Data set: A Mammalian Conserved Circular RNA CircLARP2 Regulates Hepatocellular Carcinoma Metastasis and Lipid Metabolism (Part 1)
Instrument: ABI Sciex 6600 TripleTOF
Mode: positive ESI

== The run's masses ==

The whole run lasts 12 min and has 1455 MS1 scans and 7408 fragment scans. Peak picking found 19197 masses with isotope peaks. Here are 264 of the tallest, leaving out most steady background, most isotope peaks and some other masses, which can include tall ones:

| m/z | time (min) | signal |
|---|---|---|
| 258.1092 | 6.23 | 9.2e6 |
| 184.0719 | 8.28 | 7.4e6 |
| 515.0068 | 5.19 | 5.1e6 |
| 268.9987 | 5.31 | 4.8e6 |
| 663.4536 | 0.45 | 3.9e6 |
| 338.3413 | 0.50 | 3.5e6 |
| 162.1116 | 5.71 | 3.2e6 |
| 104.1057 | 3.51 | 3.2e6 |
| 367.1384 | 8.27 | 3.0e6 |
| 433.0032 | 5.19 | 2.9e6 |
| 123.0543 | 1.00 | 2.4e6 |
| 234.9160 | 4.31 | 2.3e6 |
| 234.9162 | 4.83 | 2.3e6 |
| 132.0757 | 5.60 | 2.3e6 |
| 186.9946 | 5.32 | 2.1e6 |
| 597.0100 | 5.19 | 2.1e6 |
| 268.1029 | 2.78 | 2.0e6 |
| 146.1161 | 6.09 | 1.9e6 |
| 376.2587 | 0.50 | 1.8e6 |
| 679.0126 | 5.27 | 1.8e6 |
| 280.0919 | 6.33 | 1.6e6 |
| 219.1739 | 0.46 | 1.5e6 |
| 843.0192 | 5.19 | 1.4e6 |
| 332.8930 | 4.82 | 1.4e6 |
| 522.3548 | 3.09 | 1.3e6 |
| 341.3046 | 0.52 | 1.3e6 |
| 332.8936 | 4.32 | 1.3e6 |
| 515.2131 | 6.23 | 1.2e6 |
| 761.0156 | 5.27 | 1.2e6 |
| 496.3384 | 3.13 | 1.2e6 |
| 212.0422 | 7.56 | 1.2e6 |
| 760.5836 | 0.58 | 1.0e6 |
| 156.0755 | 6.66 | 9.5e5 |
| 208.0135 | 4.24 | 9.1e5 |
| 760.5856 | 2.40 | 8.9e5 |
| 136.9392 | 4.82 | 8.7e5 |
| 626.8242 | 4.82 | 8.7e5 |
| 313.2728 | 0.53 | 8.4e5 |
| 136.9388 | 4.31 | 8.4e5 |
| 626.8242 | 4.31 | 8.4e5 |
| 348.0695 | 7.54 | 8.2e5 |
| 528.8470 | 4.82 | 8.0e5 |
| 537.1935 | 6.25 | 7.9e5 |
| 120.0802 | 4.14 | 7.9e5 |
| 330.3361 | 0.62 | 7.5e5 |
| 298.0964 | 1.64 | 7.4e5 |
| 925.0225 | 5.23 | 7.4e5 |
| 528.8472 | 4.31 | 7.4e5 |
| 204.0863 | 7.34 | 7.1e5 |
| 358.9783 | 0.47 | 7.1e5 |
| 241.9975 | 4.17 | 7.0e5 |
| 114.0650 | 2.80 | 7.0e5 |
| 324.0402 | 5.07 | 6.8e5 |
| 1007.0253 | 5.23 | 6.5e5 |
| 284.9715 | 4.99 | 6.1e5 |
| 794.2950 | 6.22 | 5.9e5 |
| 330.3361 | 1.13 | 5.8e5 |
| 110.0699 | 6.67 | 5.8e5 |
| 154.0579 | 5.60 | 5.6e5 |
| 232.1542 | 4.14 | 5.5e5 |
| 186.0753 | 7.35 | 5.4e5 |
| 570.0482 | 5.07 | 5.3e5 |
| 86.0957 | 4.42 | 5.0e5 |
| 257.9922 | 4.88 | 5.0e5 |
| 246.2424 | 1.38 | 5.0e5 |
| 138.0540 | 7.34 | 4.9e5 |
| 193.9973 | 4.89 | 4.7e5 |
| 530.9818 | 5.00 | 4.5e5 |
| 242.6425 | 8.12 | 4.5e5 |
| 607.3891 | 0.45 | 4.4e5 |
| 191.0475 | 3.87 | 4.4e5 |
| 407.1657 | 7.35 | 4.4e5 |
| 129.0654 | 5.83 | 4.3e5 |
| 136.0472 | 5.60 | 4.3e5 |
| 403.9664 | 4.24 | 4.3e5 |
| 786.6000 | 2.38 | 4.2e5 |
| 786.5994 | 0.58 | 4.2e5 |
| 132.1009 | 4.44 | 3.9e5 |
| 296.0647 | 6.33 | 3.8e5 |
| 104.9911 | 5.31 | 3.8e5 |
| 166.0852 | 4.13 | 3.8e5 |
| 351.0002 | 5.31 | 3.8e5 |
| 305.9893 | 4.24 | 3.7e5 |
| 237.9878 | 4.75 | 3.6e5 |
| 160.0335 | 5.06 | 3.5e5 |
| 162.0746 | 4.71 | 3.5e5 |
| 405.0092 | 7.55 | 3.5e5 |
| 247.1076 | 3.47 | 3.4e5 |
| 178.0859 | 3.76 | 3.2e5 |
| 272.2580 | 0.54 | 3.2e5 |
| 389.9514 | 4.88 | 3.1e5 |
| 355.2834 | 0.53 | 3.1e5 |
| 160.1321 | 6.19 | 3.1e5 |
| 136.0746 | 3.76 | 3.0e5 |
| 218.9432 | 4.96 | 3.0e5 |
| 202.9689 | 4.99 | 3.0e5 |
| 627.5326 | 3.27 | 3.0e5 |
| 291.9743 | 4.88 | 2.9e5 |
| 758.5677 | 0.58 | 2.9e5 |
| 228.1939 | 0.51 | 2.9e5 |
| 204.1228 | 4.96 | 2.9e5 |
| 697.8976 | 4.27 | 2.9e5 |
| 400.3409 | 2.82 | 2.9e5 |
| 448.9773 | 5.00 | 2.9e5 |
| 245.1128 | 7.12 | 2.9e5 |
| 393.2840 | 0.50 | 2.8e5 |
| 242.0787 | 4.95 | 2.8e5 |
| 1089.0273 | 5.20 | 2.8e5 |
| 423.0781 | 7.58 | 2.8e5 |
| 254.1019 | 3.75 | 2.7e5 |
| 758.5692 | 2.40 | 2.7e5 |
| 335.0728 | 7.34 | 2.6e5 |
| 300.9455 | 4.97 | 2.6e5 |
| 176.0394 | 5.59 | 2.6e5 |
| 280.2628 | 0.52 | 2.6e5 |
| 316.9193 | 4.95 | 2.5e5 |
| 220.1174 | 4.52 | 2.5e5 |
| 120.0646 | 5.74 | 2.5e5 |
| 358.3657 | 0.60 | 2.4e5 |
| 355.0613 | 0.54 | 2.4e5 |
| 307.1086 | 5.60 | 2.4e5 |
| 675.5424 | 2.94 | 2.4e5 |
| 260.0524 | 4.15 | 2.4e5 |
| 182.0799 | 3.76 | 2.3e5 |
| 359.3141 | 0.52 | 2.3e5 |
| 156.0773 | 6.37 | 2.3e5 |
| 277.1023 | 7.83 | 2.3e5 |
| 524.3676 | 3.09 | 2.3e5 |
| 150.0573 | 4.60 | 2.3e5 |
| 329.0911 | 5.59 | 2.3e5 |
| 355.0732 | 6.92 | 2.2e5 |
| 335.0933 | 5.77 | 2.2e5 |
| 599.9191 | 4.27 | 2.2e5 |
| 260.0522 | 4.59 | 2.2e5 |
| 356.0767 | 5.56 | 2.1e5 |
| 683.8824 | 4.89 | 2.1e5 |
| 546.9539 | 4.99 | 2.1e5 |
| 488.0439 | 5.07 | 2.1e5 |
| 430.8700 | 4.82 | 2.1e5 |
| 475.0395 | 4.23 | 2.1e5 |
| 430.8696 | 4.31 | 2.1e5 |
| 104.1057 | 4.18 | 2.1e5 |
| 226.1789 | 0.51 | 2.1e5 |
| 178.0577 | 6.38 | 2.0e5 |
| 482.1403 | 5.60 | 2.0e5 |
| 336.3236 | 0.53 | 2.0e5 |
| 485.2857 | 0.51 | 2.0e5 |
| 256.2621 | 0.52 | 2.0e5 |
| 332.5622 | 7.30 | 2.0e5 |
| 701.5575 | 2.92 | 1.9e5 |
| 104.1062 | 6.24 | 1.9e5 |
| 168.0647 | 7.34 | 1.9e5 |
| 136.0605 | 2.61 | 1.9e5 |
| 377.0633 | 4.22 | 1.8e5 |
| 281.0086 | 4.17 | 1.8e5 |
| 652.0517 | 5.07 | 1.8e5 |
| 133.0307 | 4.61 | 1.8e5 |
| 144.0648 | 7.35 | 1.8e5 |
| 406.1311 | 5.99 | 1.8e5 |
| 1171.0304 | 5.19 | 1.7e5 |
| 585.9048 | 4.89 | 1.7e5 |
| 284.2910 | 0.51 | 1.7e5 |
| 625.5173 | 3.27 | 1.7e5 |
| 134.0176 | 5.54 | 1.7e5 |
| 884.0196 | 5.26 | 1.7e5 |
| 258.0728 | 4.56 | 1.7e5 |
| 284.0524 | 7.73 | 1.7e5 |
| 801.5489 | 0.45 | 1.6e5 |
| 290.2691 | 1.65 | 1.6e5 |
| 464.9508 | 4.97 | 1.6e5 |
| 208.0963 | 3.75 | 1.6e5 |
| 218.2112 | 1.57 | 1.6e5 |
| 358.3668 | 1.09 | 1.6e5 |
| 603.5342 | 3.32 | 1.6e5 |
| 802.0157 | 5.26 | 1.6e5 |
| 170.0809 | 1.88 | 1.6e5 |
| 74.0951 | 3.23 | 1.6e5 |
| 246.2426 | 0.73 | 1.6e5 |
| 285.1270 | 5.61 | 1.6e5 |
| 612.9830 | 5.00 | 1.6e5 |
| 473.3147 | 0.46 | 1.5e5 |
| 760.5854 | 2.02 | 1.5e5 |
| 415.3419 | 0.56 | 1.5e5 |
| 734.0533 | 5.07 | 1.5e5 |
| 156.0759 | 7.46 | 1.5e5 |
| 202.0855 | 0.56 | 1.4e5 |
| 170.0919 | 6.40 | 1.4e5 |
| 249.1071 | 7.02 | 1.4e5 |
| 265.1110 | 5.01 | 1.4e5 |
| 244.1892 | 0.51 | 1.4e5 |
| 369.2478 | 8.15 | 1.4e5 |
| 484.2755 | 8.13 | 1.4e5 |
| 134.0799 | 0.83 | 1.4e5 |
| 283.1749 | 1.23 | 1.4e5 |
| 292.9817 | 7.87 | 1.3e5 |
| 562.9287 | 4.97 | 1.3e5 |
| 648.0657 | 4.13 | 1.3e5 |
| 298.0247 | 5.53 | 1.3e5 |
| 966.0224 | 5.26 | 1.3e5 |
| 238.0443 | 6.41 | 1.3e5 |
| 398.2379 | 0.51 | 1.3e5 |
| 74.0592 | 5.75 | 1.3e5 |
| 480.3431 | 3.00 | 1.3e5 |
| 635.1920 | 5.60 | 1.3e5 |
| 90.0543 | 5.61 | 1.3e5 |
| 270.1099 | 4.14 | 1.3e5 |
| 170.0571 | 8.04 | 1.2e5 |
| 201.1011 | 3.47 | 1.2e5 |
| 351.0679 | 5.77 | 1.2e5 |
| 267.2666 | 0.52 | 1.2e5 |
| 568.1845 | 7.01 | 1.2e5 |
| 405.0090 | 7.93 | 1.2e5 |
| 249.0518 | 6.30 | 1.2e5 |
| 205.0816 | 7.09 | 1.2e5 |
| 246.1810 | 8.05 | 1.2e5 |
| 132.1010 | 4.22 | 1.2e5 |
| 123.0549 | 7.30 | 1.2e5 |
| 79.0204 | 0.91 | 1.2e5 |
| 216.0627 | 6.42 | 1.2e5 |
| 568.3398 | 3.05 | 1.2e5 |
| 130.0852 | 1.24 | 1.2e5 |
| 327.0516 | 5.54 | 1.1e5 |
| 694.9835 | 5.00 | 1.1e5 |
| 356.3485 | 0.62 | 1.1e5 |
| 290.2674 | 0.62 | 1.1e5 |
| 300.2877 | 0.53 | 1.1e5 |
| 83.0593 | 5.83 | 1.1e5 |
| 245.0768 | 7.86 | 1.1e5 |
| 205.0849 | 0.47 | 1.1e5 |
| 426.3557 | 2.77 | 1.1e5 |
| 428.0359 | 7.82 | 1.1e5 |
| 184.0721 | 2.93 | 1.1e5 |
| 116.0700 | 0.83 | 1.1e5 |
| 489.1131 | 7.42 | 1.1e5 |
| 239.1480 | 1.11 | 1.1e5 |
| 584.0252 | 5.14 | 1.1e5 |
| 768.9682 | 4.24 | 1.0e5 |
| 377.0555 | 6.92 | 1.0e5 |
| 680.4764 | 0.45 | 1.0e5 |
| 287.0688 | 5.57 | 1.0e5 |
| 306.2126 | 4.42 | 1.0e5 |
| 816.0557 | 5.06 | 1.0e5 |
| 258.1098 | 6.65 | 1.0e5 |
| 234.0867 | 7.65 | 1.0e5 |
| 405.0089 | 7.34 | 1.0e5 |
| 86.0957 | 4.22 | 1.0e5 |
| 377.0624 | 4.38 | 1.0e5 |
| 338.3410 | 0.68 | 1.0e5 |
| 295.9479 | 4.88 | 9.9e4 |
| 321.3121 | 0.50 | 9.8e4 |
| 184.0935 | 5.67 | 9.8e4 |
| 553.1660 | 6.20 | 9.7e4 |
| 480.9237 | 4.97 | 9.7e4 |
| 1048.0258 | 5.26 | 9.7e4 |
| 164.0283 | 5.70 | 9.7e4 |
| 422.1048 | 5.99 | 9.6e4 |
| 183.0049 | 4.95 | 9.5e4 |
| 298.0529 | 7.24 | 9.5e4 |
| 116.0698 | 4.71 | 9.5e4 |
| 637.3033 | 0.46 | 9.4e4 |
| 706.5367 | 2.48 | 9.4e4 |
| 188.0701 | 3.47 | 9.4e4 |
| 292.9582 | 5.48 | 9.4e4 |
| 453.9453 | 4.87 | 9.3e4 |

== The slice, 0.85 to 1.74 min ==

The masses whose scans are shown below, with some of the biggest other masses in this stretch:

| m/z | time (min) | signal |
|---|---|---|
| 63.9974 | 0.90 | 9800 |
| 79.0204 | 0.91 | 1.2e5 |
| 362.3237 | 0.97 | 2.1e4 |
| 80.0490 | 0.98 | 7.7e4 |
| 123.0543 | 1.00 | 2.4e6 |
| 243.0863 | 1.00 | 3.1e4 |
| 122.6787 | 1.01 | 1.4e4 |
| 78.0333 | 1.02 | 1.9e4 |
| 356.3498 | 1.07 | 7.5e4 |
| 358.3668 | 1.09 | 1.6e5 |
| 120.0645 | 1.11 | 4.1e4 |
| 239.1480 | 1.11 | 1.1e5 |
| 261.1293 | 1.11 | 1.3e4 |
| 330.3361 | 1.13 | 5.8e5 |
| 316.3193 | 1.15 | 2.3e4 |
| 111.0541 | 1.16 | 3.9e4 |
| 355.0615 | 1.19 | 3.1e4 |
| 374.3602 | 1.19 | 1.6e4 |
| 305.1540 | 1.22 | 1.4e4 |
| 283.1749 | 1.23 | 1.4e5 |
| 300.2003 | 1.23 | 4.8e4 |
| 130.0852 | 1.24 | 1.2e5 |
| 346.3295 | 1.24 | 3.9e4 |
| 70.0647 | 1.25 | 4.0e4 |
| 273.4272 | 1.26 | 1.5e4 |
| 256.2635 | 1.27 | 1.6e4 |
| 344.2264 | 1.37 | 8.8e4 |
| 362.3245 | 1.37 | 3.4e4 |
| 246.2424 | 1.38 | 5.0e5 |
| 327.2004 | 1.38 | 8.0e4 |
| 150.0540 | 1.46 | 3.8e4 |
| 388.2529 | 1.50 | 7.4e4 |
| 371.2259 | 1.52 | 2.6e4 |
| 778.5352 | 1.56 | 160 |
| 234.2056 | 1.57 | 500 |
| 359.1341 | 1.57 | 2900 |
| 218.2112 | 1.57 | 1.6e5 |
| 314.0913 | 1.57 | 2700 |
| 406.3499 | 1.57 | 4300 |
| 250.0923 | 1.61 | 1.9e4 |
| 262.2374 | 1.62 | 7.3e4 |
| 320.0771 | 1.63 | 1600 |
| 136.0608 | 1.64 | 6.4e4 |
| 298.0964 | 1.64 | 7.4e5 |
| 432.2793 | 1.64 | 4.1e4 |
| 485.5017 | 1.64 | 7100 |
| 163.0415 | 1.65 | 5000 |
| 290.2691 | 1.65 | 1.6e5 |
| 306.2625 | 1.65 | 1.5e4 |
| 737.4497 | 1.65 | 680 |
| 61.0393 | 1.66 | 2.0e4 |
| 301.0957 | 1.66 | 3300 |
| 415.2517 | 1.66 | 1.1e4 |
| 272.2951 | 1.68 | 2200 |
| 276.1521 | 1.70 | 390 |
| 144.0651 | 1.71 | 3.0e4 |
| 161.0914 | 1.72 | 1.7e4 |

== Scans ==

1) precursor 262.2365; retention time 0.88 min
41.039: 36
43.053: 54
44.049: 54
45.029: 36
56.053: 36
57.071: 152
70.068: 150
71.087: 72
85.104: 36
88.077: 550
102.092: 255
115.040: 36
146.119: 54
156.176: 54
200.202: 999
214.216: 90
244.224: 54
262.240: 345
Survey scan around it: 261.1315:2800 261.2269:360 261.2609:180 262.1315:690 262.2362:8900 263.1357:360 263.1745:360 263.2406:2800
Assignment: Ion formula C14H32NO3+; adduct and structure open. A better scan would help confirm this.

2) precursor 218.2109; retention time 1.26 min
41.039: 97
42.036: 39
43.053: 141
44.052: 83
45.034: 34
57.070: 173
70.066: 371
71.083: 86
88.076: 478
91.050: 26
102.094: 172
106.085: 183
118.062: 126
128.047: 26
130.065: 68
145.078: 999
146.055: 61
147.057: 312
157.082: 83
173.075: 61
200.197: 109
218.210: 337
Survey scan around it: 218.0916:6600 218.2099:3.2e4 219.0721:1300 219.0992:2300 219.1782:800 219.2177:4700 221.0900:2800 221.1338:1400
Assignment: Ion C12H28NO2+, likely [M+H]+ of C12H27NO2; structure open.

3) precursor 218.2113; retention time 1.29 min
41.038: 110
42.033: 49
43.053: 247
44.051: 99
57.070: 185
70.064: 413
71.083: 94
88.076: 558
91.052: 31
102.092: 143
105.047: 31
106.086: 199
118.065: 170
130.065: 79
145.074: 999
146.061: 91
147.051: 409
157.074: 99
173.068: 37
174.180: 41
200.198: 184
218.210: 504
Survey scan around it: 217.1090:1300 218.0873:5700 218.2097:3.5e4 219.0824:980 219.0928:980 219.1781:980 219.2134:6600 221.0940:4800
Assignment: Ion C12H28NO2+, likely [M+H]+ of C12H27NO2; structure open. Class: Organonitrogen compounds.
Fragment ions: 218.210 = precursor; 106.086 = C4H12NO2+ (loss of C8H16); 102.092 = C5H12NO+ (loss of C7H16O); 88.076 = C4H10NO+ (loss of C8H18O); 70.064 = C4H8N+; 57.070 = C4H9+ (loss of C8H19NO2); 43.053 = C3H7+ (loss of C9H21NO2); 42.033 = C2H4N+; 41.038 = C3H5+
Structure candidates, most likely first: 2-[2-hydroxyethyl(octyl)amino]ethanol, CCCCCCCCN(CCO)CCO as [M+H]+, p=0.48; Dodecanoic acid, CCCCCCCCCCCC(=O)O as [M+NH4]+, p=0.07; something else, p=0.45

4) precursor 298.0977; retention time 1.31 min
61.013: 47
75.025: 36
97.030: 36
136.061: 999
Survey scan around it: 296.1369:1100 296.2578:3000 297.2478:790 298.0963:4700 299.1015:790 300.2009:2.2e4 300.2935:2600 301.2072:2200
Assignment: Likely 5'-methylthioadenosine, CSCC1OC(n2cnc3c(N)ncnc32)C(O)C1O (C11H15N5O3S, [M+H]+).
Fragment ions: 136.061 = C5H6N5+ protonated adenine
Structure candidates for C11H15N5O3S [M+H]+, most likely first: 5'-methylthioadenosine, CSCC1OC(n2cnc3c(N)ncnc32)C(O)C1O, p=0.79; something else, p=0.21

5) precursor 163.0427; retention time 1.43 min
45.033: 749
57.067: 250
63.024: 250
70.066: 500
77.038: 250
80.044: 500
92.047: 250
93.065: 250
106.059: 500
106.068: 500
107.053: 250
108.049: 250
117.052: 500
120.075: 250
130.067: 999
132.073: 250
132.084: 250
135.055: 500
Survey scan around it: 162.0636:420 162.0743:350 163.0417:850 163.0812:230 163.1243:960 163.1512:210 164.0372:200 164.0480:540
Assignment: Low-mass fragments fit 45.033 C2H5O+. The spectrum may be mixed.

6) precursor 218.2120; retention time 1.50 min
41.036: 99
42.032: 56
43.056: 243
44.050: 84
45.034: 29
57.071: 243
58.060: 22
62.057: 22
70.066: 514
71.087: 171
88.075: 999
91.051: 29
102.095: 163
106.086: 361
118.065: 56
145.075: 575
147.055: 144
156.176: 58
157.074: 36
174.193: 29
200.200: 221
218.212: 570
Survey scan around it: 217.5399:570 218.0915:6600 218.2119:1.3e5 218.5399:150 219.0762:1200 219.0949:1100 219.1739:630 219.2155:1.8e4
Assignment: [M+H]+ of C12H27NO2; best candidate, uncertain: 2-[2-hydroxyethyl(octyl)amino]ethanol, CCCCCCCCN(CCO)CCO. Class: Organonitrogen compounds.
Fragment ions: 218.212 = precursor; 200.200 = C12H26NO+ (loss of H2O); 156.176 = C10H22N+ (loss of C2H6O2); 106.086 = C4H12NO2+ (loss of C8H16); 88.075 = C4H10NO+ (loss of C8H18O); 71.087 = C5H11+ (loss of C7H17NO2); 70.066 = C4H8N+; 57.071 = C4H9+ (loss of C8H19NO2); 44.050 = C2H6N+ (loss of C10H22O2); 42.032 = C2H4N+
Structure candidates, most likely first: 2-[2-hydroxyethyl(octyl)amino]ethanol, CCCCCCCCN(CCO)CCO as [M+H]+, p=0.55; Dodecanoic acid, CCCCCCCCCCCC(=O)O as [M+NH4]+, p=0.07; something else, p=0.38

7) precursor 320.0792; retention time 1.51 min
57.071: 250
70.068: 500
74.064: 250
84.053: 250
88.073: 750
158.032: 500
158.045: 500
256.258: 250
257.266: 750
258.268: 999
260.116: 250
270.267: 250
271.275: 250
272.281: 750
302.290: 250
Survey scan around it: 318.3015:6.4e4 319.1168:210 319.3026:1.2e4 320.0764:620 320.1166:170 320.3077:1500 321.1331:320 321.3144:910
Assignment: Appears at about the same time as scan 4, and together they fit one molecule, C11H15N5O3S, as [M+H]+ there and [M+Na]+ here. So this ion is probably C11H15N5NaO3S+.

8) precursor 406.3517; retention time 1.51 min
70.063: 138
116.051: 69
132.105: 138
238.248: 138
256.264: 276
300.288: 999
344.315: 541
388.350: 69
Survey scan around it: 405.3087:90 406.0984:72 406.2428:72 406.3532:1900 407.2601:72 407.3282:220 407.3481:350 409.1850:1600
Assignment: Formula candidates: C22H48NO5+ 0.61. Assuming C22H48NO5+: fragment formulas: 344.315 C20H42NO3+, 300.288 C18H38NO2+, 256.264 C16H34NO+.

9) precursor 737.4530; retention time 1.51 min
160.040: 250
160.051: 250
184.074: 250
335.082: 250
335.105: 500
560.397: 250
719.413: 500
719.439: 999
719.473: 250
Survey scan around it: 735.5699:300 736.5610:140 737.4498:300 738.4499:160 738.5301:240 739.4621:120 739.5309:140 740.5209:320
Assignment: Neutral losses: H2O to 719.439. Formula candidates: C46H61N2O6+ 0.13.

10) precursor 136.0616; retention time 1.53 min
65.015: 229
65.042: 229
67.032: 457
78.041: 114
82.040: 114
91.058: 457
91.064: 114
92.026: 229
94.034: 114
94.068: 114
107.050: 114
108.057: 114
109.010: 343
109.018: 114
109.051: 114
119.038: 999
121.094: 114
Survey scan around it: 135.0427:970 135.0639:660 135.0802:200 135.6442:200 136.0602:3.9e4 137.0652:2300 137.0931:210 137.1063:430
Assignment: This mass peaks at the same time as that of scan 4, whose fragments include this mass, so it may be a piece formed before the scan. From this scan alone: Ion formula C5H6N5+; adduct and structure open.

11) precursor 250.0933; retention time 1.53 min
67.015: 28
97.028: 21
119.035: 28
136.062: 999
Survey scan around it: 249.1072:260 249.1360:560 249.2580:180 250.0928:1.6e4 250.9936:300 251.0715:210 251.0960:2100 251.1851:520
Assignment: Ion C10H12N5O3+, likely [M+H]+ of C10H11N5O3; structure open.
Fragment ions: 136.062 = C5H6N5+ (loss of C5H6O3)
Structure candidates for C10H11N5O3 [M+H]+, most likely first: Nc1ncnc2c1ncn2C1OC(CO)C=C1O, p=0.10; Nc1ncnc2c1ncn2C1C=C(O)C(CO)O1 (in silico), p=0.06; Nc1ncnc2c1ncn2C1OC(CO)C2OC21, p=0.03; something else, p=0.81

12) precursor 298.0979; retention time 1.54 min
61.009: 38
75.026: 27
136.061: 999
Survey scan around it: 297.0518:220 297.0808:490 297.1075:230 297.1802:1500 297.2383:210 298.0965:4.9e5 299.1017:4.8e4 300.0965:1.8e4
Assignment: Likely 5'-methylthioadenosine, CSCC1OC(n2cnc3c(N)ncnc32)C(O)C1O (C11H15N5O3S, [M+H]+).
Fragment ions: 136.061 = C5H6N5+ protonated adenine
Structure candidates for C11H15N5O3S [M+H]+, most likely first: 5'-methylthioadenosine, CSCC1OC(n2cnc3c(N)ncnc32)C(O)C1O, p=0.79; something else, p=0.21

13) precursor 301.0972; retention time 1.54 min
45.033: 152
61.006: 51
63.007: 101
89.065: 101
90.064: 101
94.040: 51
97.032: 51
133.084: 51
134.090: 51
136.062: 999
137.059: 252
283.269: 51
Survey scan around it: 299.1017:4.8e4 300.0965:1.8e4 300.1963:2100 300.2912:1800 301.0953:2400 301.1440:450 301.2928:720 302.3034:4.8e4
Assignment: Low-mass fragments fit 45.033 C2H5O+. Formula candidates: C16H14FN2O3+ 0.20. The spectrum may be mixed.

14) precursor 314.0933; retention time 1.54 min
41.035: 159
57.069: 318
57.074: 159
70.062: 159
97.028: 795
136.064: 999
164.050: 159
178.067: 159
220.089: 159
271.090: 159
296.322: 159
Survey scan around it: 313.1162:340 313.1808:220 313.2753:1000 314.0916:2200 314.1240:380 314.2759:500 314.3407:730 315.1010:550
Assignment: [M+H]+ of C11H15N5O4S; best candidate, uncertain: 5'-Deoxy-5'-(methylsulfinyl)adenosine, C[S+]([O-])CC1OC(n2cnc3c(N)ncnc32)C(O)C1O.
Fragment ions: 97.028 = C5H5O2+; 57.069 = C4H9+
Structure candidates for C11H15N5O4S [M+H]+, most likely first: 5'-Deoxy-5'-(methylsulfinyl)adenosine, C[S+]([O-])CC1OC(n2cnc3c(N)ncnc32)C(O)C1O, p=0.67; something else, p=0.33

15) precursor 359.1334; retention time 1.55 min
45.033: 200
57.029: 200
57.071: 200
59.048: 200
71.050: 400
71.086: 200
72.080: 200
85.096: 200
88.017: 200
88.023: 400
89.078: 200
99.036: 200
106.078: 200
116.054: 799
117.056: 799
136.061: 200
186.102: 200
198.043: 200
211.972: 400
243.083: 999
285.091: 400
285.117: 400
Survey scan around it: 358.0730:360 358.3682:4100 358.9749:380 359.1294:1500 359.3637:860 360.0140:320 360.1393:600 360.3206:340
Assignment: Ion C17H19N4O5+, likely [M+H]+ of C17H18N4O5; structure open. A better scan would help confirm this.
Fragment ions: 186.102 = C11H12N3+ (loss of C6H7NO5); 136.061 = C4H10NO4+; 72.080 = C4H10N+; 71.086 = C5H11+; 71.050 = C4H7O+; 59.048 = C3H7O+; 57.071 = C4H9+; 45.033 = C2H5O+
Structure candidates, most likely first: CC(=O)C(O)C(O)Cn1c2nc(=O)[nH]c(=O)c-2nc2cc(C)c(C)cc21 as [M+H]+, p=0.12; Cc1cc2nc3c(=O)[nH]c(=O)nc-3n(CC3OCC(O)C3O)c2cc1C as [M+H]+, p=0.11; Riboflavin, Cc1cc2nc3c(=O)[nH]c(=O)nc-3n(CC(O)C(O)C(O)CO)c2cc1C as [M+H-H2O]+, p=0.04; Cc1cc2nc3c(=O)[nH]c(=O)nc-3n(CC(O)C3COCO3)c2cc1C as [M+H]+, p=0.03; something else, p=0.70

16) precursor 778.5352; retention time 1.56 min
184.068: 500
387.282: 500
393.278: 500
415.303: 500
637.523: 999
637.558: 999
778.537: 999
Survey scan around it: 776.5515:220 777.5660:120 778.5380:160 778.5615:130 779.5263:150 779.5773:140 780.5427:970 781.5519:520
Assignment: Ion formula probably C44H77NO8P+. The spectrum may be mixed.
Fragment ions: 778.537 = precursor; 637.558 = C43H73O3+ (loss of CH4NO5P); 637.523 = C42H69O4+ (loss of C2H8NO4P)

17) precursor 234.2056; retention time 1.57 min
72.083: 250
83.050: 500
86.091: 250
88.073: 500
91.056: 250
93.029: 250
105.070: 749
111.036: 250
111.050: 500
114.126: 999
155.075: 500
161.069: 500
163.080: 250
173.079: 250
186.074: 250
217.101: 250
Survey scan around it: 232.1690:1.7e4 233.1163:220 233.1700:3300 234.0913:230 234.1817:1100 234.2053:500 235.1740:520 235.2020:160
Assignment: No annotation. The spectrum may be mixed.

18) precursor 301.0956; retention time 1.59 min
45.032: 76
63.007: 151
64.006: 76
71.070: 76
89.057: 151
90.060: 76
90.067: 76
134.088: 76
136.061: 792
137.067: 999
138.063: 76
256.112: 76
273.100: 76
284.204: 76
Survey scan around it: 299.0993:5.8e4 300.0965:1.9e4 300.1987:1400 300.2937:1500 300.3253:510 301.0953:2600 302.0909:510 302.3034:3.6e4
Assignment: Low-mass fragments fit 45.032 C2H5O+. Formula candidates: C11H17N4O4S+ 0.08. The spectrum may be mixed.

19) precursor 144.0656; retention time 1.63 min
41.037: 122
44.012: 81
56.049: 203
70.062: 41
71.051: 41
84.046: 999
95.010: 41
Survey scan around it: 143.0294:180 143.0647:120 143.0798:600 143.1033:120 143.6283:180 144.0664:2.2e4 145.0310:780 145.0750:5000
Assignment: Ion C6H10NO3+, likely [M+H]+ of C6H9NO3; structure open.
Fragment ions: 84.046 = C4H6NO+ (loss of C2H4O2); 56.049 = C3H6N+ (loss of C3H4O3); 44.012 = CH2NO+ (loss of C5H8O2); 41.037 = C3H5+ (loss of C3H5NO3)
Structure candidates for C6H9NO3 [M+H]+, most likely first: Methyl L-pyroglutamate, COC(=O)C1CCC(O)=N1, p=0.34; something else, p=0.66

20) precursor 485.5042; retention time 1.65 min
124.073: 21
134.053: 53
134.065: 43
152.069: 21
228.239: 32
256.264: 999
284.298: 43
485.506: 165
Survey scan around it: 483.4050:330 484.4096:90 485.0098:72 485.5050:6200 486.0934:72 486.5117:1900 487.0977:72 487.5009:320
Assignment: Formula candidates: C30H65N2O2+ 0.39.

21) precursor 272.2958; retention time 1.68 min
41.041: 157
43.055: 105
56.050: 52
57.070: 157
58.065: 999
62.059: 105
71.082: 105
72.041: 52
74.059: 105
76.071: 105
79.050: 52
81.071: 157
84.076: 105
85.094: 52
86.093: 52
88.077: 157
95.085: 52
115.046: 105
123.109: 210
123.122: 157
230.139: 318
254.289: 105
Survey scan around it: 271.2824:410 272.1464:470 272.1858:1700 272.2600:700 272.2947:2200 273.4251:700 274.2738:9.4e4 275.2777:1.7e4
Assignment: Ion formula probably C17H38NO+. The spectrum may be mixed.
Fragment ions: 95.085 = C7H11+; 81.071 = C6H9+; 74.059 = C3H8NO+ (loss of C14H30); 62.059 = C2H8NO+; 58.065 = C3H8N+; 57.070 = C4H9+; 56.050 = C3H6N+; 43.055 = C3H7+
Structure candidates for C17H37NO [M+H]+, most likely first: 3-tetradecoxypropan-1-amine, CCCCCCCCCCCCCCOCCCN, p=0.39; something else, p=0.61

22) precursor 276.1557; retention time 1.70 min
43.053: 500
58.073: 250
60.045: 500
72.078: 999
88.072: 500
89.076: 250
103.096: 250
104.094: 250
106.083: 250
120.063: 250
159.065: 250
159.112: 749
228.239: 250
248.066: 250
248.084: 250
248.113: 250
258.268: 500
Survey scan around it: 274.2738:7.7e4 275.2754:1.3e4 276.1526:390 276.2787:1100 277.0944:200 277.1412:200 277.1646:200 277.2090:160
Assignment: Low-mass fragments fit 60.045 C2H6NO+, 43.053 C3H7+.

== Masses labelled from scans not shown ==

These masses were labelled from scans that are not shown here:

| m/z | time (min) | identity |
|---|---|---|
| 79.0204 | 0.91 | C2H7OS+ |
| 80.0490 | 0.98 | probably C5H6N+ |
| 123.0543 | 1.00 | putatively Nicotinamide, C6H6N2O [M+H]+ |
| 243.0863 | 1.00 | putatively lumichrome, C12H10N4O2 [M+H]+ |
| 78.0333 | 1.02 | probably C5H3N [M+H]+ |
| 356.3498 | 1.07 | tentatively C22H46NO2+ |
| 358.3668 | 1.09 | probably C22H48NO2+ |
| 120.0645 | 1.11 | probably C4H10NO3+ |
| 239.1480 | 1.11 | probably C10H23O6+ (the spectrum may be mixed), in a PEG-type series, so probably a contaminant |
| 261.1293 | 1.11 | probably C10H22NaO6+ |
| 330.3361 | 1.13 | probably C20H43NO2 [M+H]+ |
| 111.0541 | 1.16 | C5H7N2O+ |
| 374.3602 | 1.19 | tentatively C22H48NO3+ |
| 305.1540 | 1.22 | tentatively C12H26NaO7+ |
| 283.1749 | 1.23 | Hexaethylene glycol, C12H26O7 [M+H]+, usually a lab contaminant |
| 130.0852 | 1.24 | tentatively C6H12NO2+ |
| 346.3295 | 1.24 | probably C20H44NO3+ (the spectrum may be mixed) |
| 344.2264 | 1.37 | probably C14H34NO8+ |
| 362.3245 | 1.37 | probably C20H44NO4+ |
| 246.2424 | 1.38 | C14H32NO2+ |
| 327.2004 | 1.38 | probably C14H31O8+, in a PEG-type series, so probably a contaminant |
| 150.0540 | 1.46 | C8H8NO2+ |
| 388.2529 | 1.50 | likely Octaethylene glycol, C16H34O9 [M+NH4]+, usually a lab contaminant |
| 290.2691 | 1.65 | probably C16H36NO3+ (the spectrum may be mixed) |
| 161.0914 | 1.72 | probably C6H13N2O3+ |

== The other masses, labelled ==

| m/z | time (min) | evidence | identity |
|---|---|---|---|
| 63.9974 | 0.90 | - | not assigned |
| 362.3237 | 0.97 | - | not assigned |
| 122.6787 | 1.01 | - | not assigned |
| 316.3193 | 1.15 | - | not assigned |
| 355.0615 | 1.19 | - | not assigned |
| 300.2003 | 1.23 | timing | probably [M+NH4]+ of the molecule that gives 283.1749 (Hexaethylene glycol), usually a lab contaminant |
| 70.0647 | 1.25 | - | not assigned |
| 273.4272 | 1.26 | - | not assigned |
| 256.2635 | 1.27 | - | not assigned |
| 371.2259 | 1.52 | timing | probably [M+H]+ of the molecule that gives 388.2529 (likely Octaethylene glycol), usually a lab contaminant |
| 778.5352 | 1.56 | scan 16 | tentatively C44H77NO8P+ (the spectrum may be mixed) |
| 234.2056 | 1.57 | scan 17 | not assigned |
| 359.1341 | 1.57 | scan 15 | probably C17H18N4O5 [M+H]+ |
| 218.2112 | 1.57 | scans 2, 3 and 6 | tentatively 2-[2-hydroxyethyl(octyl)amino]ethanol, C12H27NO2 [M+H]+, usually a lab contaminant |
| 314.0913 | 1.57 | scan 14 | tentatively 5'-Deoxy-5'-(methylsulfinyl)adenosine, C11H15N5O4S [M+H]+ |
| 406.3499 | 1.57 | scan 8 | not assigned |
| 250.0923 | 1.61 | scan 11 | probably C10H11N5O3 [M+H]+ |
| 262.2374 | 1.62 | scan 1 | probably C14H32NO3+ |
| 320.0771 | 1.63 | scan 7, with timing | probably [M+Na]+ of the molecule that gives 298.0964 (likely 5'-methylthioadenosine) |
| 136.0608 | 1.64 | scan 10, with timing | C5H6N5+, probably an in-source fragment of the molecule that gives 298.0964 (likely 5'-methylthioadenosine) |
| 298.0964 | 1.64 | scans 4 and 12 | likely 5'-methylthioadenosine, C11H15N5O3S [M+H]+ |
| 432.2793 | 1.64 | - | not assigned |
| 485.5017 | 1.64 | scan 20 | not assigned |
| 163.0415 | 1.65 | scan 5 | not assigned |
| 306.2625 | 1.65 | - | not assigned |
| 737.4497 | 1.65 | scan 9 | not assigned |
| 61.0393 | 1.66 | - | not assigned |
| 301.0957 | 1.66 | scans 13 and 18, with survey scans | probably an isotope peak of 298.0964 |
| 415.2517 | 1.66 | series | probably an ethoxylated polymer, in a series 44.026 Da apart in neutral mass |
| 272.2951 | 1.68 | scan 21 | tentatively C17H38NO+ (the spectrum may be mixed) |
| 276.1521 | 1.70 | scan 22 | not assigned |
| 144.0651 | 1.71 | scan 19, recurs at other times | probably C6H9NO3 [M+H]+ (perhaps background, or a peak's tail) |

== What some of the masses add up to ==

- At 1.23 min, 2 masses probably come from one molecule, Hexaethylene glycol (C12H26O7), usually a lab contaminant: 283.1749 [M+H]+ and 300.2003 [M+NH4]+.
- At 1.50 min, 2 masses probably come from one molecule, likely Octaethylene glycol (C16H34O9), usually a lab contaminant: 388.2529 [M+NH4]+ and 371.2259 [M+H]+.
- At 1.64 min, 3 masses probably come from one molecule, likely 5'-methylthioadenosine (C11H15N5O3S): 298.0964 [M+H]+, 320.0771 [M+Na]+ and 136.0608 fragment.